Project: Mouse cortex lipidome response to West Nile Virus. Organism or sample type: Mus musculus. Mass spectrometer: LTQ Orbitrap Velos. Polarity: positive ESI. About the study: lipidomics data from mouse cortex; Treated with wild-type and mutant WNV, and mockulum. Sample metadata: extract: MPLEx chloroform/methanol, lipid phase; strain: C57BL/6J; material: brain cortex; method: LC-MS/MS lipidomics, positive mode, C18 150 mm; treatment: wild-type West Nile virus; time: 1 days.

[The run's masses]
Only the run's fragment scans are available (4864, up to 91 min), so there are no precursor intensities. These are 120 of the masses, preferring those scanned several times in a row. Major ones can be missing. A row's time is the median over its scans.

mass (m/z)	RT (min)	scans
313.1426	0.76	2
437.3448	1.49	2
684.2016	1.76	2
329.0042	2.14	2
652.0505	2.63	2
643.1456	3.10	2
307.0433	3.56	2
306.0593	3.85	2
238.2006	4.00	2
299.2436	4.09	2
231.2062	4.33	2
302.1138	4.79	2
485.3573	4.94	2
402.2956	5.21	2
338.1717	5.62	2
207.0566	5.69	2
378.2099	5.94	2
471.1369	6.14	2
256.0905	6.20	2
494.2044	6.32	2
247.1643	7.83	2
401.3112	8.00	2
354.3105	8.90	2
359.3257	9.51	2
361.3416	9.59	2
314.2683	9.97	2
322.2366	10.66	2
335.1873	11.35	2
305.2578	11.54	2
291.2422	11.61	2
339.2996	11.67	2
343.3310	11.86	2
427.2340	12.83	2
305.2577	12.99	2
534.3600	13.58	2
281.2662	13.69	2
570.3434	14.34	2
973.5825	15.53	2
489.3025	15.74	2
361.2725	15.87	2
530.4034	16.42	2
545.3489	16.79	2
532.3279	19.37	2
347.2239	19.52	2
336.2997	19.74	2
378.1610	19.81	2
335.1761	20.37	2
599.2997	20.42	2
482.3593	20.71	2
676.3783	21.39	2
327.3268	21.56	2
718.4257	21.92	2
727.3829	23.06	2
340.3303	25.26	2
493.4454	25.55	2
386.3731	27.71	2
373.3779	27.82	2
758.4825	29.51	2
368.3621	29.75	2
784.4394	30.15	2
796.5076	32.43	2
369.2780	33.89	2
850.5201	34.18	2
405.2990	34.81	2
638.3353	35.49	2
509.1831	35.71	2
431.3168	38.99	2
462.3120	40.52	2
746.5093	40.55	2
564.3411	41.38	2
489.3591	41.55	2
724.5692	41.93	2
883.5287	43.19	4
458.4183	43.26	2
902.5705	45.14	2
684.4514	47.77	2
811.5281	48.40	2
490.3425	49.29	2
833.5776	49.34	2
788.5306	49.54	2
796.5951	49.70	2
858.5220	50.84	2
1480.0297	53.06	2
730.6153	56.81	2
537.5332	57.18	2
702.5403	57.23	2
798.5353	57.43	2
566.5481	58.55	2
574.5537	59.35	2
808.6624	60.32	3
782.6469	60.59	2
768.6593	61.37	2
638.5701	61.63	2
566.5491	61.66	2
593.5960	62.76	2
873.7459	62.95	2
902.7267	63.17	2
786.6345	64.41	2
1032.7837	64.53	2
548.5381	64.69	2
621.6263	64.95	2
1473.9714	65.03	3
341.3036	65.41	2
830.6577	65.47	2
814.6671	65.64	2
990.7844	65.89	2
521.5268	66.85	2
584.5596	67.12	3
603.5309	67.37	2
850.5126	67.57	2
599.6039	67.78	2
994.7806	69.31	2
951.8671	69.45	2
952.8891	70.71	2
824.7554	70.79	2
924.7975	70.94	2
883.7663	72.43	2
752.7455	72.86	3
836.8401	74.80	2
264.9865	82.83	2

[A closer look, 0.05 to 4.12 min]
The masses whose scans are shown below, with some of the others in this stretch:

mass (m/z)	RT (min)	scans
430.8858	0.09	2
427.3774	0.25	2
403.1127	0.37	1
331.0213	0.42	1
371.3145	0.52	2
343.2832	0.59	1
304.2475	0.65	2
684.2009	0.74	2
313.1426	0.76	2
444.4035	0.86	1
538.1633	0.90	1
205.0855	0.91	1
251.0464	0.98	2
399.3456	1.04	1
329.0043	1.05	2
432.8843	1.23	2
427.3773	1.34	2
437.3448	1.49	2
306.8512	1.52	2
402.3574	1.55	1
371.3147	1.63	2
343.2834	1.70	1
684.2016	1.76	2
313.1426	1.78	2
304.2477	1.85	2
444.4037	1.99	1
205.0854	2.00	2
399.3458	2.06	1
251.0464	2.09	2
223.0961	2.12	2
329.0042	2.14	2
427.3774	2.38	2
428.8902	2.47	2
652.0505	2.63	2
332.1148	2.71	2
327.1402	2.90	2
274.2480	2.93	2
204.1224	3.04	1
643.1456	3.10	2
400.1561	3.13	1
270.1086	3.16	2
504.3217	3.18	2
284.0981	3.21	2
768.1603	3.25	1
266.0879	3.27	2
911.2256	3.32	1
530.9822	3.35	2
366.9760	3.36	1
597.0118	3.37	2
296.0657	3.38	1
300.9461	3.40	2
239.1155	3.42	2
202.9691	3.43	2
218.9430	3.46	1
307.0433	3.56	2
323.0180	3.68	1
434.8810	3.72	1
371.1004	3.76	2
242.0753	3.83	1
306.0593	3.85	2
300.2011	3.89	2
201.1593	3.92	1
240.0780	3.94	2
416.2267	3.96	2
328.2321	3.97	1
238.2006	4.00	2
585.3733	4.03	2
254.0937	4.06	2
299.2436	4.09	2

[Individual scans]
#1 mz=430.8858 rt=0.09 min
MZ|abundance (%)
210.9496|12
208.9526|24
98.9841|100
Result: Likely inorganic or metal-containing ion. Confidence 0.80.

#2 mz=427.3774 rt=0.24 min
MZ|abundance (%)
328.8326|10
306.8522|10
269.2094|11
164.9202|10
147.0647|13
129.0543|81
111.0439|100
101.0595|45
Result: Ion C26H51O4+, likely [M+H]+ of C26H50O4; structure open. Confidence 0.98.
Chance of each structure for C26H50O4 [M+H]+:
  bis(8-methylnonyl) hexanedioate, CC(C)CCCCCCCOC(=O)CCCCC(=O)OCCCCCCCC(C)C (21%)
  didecyl hexanedioate, CCCCCCCCCCOC(=O)CCCCC(=O)OCCCCCCCCCC (8%)
  bis(5-methyl-2-propan-2-ylhexyl) hexanedioate, CC(C)CCC(COC(=O)CCCCC(=O)OCC(CCC(C)C)C(C)C)C(C)C (3%)
  not listed (68%)

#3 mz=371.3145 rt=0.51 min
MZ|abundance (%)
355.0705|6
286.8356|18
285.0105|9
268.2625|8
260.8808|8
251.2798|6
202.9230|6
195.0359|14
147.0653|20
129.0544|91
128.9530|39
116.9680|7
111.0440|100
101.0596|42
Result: [M+H]+ of C22H42O4, probably Di(2-ethylhexyl) adipate, CCCCC(CC)COC(=O)CCCCC(=O)OCC(CC)CCCC. Confidence 0.70. Class: Fatty Acyls. This scan alone may not settle the call.
Chance of each structure for C22H42O4 [M+H]+:
  Di(2-ethylhexyl) adipate, CCCCC(CC)COC(=O)CCCCC(=O)OCC(CC)CCCC (70%)
  Dioctyl adipate, CCCCCCCCOC(=O)CCCCC(=O)OCCCCCCCC (6%)
  not listed (24%)

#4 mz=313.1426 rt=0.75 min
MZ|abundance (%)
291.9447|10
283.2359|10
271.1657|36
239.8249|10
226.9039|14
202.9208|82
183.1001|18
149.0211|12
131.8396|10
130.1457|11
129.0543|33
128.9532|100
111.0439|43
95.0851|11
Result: Best ion formula, uncertain: C19H21O4+. This scan alone may not settle the call.

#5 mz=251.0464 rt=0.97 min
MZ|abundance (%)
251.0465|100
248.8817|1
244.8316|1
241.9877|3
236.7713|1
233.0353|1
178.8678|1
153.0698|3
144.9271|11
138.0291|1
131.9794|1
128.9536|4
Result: Likely inorganic or metal-containing ion. Confidence 0.80.

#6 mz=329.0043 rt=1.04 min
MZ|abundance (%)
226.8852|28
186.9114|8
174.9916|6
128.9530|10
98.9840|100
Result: Likely inorganic or metal-containing ion. Confidence 0.80.

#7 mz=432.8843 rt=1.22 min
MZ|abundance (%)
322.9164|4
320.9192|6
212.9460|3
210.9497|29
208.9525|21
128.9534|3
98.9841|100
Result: Likely inorganic or metal-containing ion. Confidence 0.80.

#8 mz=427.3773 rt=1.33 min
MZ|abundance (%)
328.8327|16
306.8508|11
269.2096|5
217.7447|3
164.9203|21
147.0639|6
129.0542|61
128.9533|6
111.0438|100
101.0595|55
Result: Ion C26H51O4+, likely [M+H]+ of C26H50O4; structure open. Confidence 0.97. Class: Fatty Acyls.
Chance of each structure for C26H50O4 [M+H]+:
  bis(8-methylnonyl) hexanedioate, CC(C)CCCCCCCOC(=O)CCCCC(=O)OCCCCCCCC(C)C (21%)
  didecyl hexanedioate, CCCCCCCCCCOC(=O)CCCCC(=O)OCCCCCCCCCC (8%)
  bis(5-methyl-2-propan-2-ylhexyl) hexanedioate, CC(C)CCC(COC(=O)CCCCC(=O)OCC(CCC(C)C)C(C)C)C(C)C (3%)
  not listed (68%)

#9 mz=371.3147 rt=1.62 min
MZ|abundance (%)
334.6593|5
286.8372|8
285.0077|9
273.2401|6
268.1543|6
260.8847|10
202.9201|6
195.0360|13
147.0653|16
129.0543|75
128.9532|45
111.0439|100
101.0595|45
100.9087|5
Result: [M+H]+ of C22H42O4; best candidate, uncertain: Di(2-ethylhexyl) adipate, CCCCC(CC)COC(=O)CCCCC(=O)OCC(CC)CCCC. Confidence 0.52. Class: Fatty Acyls. This scan alone may not settle the call.
Chance of each structure for C22H42O4 [M+H]+:
  Di(2-ethylhexyl) adipate, CCCCC(CC)COC(=O)CCCCC(=O)OCC(CC)CCCC (52%)
  Dioctyl adipate, CCCCCCCCOC(=O)CCCCC(=O)OCCCCCCCC (9%)
  not listed (39%)

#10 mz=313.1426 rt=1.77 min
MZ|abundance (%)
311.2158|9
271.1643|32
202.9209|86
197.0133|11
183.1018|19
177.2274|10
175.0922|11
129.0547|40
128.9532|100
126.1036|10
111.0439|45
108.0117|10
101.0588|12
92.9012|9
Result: Best ion formula, uncertain: C19H21O4+. This scan alone may not settle the call.

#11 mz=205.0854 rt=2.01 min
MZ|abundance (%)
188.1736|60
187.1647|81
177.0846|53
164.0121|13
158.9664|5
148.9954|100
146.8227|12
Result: Best ion formula, uncertain: C12H13O3+. This scan alone may not settle the call. Some main peaks are unassigned, so the spectrum may be mixed.

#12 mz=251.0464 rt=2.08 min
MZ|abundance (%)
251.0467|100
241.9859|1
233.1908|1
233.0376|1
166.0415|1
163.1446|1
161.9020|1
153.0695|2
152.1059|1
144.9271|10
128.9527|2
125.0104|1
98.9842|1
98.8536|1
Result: Likely inorganic or metal-containing ion. Confidence 0.80.

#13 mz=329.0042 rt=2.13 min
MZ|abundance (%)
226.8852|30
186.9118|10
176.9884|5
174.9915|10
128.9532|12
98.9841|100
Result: Likely inorganic or metal-containing ion. Confidence 0.80.

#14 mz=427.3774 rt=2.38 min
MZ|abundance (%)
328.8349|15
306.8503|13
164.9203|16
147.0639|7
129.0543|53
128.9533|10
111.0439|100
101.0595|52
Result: Low-mass fragments fit 129.0543 C6H9O3+, 111.0439 C6H7O2+, 101.0595 C5H9O2+. Tentative formulas, best first: C26H51O4+, score 0.54. The first would be C26H50O4 as [M+H]+.

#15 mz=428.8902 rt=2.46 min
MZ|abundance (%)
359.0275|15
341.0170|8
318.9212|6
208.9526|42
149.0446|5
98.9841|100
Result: Likely Tris(1,3-dichloro-2-propyl) phosphate, O=P(OC(CCl)CCl)(OC(CCl)CCl)OC(CCl)CCl or a close isomer (C9H15Cl6O4P, [M+H]+). Confidence 0.77.
Chance of each structure for C9H15Cl6O4P [M+H]+:
  Tris(1,3-dichloro-2-propyl) phosphate, O=P(OC(CCl)CCl)(OC(CCl)CCl)OC(CCl)CCl (40%)
  not listed (60%)

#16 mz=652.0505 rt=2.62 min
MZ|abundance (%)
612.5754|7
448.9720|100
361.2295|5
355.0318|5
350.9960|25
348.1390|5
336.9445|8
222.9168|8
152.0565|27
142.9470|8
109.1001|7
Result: Likely inorganic or metal-containing ion. Confidence 0.80.

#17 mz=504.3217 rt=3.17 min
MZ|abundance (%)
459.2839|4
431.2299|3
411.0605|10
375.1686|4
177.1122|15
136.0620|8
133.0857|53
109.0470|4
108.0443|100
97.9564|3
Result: Low-mass fragments fit 133.0857 C6H13O3+, 108.0443 C6H6NO+. Commonly read as 133.0857 (polyethylene glycol unit), though other structures fit.

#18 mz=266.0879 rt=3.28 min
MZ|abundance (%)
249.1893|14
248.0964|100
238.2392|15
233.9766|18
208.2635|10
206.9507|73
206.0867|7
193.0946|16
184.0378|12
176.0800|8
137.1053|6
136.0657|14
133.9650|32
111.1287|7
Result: The ion is C10H12N5O4+. This scan alone may not settle the call. Some main peaks are unassigned, so the spectrum may be mixed.

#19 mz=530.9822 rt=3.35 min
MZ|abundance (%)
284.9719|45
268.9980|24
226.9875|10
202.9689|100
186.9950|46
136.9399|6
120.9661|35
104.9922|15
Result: Likely inorganic or metal-containing ion. Confidence 0.80.

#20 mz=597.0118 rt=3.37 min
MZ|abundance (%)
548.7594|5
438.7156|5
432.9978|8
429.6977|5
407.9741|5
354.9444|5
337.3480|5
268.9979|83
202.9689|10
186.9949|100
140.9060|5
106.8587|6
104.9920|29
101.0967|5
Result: Probably not a sample metabolite as such: salt cluster ion, C14H21O14Na8+. Confidence 0.94.

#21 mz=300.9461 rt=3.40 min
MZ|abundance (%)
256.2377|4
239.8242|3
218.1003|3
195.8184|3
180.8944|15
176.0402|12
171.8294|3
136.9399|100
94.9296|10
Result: Likely inorganic or metal-containing ion. Confidence 0.65.

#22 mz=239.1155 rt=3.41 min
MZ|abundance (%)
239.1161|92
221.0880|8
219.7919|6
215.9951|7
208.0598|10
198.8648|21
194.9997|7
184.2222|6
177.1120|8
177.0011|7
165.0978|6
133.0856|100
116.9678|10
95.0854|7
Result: Low-mass fragments fit 133.0856 C6H13O3+, 95.0854 C7H11+. Commonly read as 133.0856 (polyethylene glycol unit), though other structures fit.

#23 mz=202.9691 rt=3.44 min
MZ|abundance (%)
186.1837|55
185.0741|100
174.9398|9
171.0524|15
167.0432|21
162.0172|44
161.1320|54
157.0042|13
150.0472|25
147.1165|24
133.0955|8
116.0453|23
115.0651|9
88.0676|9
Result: No confident match or formula.

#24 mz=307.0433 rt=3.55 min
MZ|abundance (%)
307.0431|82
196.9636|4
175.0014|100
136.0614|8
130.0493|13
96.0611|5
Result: Neutral losses: C5H8O4 to 175.0014. Best ion formula, uncertain: C14H11O8+. This scan alone may not settle the call. Confidence 0.74.

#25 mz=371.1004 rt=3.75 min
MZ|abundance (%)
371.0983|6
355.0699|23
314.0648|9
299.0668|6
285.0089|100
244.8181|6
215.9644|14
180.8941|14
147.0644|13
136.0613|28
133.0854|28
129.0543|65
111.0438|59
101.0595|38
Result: Likely siloxane background ion. Confidence 0.95.

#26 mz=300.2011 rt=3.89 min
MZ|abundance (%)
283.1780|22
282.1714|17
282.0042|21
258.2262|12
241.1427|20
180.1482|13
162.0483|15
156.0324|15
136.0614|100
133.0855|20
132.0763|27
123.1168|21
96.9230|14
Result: No confident match or formula.

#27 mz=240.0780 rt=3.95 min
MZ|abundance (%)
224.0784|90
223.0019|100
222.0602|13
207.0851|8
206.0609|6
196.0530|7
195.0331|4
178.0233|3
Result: The ion is C12H15ClNO2+. This scan alone may not settle the call. Some main peaks are unassigned, so the spectrum may be mixed.

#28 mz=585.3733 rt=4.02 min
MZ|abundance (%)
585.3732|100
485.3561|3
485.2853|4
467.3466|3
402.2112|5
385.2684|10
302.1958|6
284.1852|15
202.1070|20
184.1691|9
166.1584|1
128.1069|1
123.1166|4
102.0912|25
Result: Ion C30H53N2O9+, likely [M+H]+ of C30H52N2O9; structure open. Confidence 0.71.

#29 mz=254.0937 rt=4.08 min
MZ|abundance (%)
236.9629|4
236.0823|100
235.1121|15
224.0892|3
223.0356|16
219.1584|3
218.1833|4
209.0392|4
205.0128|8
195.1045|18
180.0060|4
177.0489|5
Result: Ion C13H17ClNO2+, likely [M+H]+ of C13H16ClNO2; structure open. Confidence 0.93. Class: Benzene and substituted derivatives. This scan alone may not settle the call.
Chance of each structure for C13H16ClNO2 [M+H]+:
  Cyclohexanone, 2-(2-chlorophenyl)-6-hydroxy-2-(methylamino), CNC1(c2ccccc2Cl)CCCC(O)C1=O (34%)
  CNC1(c2ccccc2Cl)CCC(O)CC1=O (10%)
  4-Hydroxyketamine, CNC1(c2ccccc2Cl)CC(O)CCC1=O (5%)
  not listed (51%)

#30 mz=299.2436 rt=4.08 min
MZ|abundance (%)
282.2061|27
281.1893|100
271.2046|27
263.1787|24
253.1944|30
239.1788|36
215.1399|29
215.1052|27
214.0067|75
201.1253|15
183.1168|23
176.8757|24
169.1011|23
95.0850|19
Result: Low-mass fragments fit 95.0850 C7H11+.

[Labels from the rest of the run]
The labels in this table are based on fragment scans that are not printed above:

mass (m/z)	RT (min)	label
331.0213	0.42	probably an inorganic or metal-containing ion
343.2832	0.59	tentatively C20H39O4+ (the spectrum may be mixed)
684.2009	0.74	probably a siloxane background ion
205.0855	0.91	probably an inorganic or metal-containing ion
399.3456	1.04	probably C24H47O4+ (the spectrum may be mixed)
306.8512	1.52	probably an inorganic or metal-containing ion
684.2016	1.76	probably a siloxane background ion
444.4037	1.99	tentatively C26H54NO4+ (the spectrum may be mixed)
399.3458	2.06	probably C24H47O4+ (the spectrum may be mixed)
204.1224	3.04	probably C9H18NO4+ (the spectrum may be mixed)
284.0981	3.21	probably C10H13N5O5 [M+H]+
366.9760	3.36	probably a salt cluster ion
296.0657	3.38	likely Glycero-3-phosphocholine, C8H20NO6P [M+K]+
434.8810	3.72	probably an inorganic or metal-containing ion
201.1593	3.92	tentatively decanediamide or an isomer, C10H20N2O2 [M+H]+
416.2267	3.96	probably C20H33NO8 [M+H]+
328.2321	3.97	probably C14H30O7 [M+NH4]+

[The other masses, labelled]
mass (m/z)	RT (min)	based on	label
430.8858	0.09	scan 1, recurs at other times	probably an inorganic or metal-containing ion (perhaps background, or a peak's tail)
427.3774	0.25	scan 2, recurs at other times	probably C26H50O4 [M+H]+ (perhaps background, or a peak's tail)
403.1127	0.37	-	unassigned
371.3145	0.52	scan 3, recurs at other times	likely Di(2-ethylhexyl) adipate, C22H42O4 [M+H]+, usually a lab contaminant (perhaps background, or a peak's tail)
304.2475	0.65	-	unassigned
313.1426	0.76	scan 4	tentatively C19H21O4+
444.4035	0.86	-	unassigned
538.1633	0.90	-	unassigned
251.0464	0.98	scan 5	probably an inorganic or metal-containing ion
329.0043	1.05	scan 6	probably an inorganic or metal-containing ion
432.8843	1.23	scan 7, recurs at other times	probably an inorganic or metal-containing ion (perhaps background, or a peak's tail)
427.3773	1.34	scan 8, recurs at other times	probably C26H50O4 [M+H]+ (perhaps background, or a peak's tail)
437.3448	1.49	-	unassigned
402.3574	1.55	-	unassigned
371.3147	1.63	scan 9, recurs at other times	tentatively Di(2-ethylhexyl) adipate, C22H42O4 [M+H]+, usually a lab contaminant (perhaps background, or a peak's tail)
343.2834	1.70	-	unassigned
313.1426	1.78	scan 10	tentatively C19H21O4+
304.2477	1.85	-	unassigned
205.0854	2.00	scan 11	tentatively C12H13O3+ (the spectrum may be mixed)
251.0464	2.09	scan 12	probably an inorganic or metal-containing ion
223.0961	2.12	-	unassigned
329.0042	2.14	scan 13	probably an inorganic or metal-containing ion
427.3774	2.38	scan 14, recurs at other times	unassigned (perhaps background, or a peak's tail)
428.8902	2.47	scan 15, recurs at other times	likely Tris(1,3-dichloro-2-propyl) phosphate or an isomer, C9H15Cl6O4P [M+H]+, usually a lab contaminant (perhaps background, or a peak's tail)
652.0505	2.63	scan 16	probably an inorganic or metal-containing ion
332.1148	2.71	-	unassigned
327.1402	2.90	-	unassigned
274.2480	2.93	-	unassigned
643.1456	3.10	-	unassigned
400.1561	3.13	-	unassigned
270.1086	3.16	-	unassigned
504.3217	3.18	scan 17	unassigned
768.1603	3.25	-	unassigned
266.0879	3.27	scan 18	probably C10H12N5O4+ (the spectrum may be mixed)
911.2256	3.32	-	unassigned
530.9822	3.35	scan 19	probably an inorganic or metal-containing ion
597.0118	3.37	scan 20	probably a salt cluster ion
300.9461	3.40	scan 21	probably an inorganic or metal-containing ion
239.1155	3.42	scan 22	unassigned
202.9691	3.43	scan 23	unassigned
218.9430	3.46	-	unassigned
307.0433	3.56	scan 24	tentatively C14H11O8+
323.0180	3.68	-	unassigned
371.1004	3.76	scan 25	probably a siloxane background ion
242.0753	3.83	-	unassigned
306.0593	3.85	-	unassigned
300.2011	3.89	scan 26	unassigned
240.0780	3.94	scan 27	probably C12H15ClNO2+ (the spectrum may be mixed)
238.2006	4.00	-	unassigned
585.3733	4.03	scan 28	probably C30H52N2O9 [M+H]+
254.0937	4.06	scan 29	probably C13H16ClNO2 [M+H]+
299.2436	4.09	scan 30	unassigned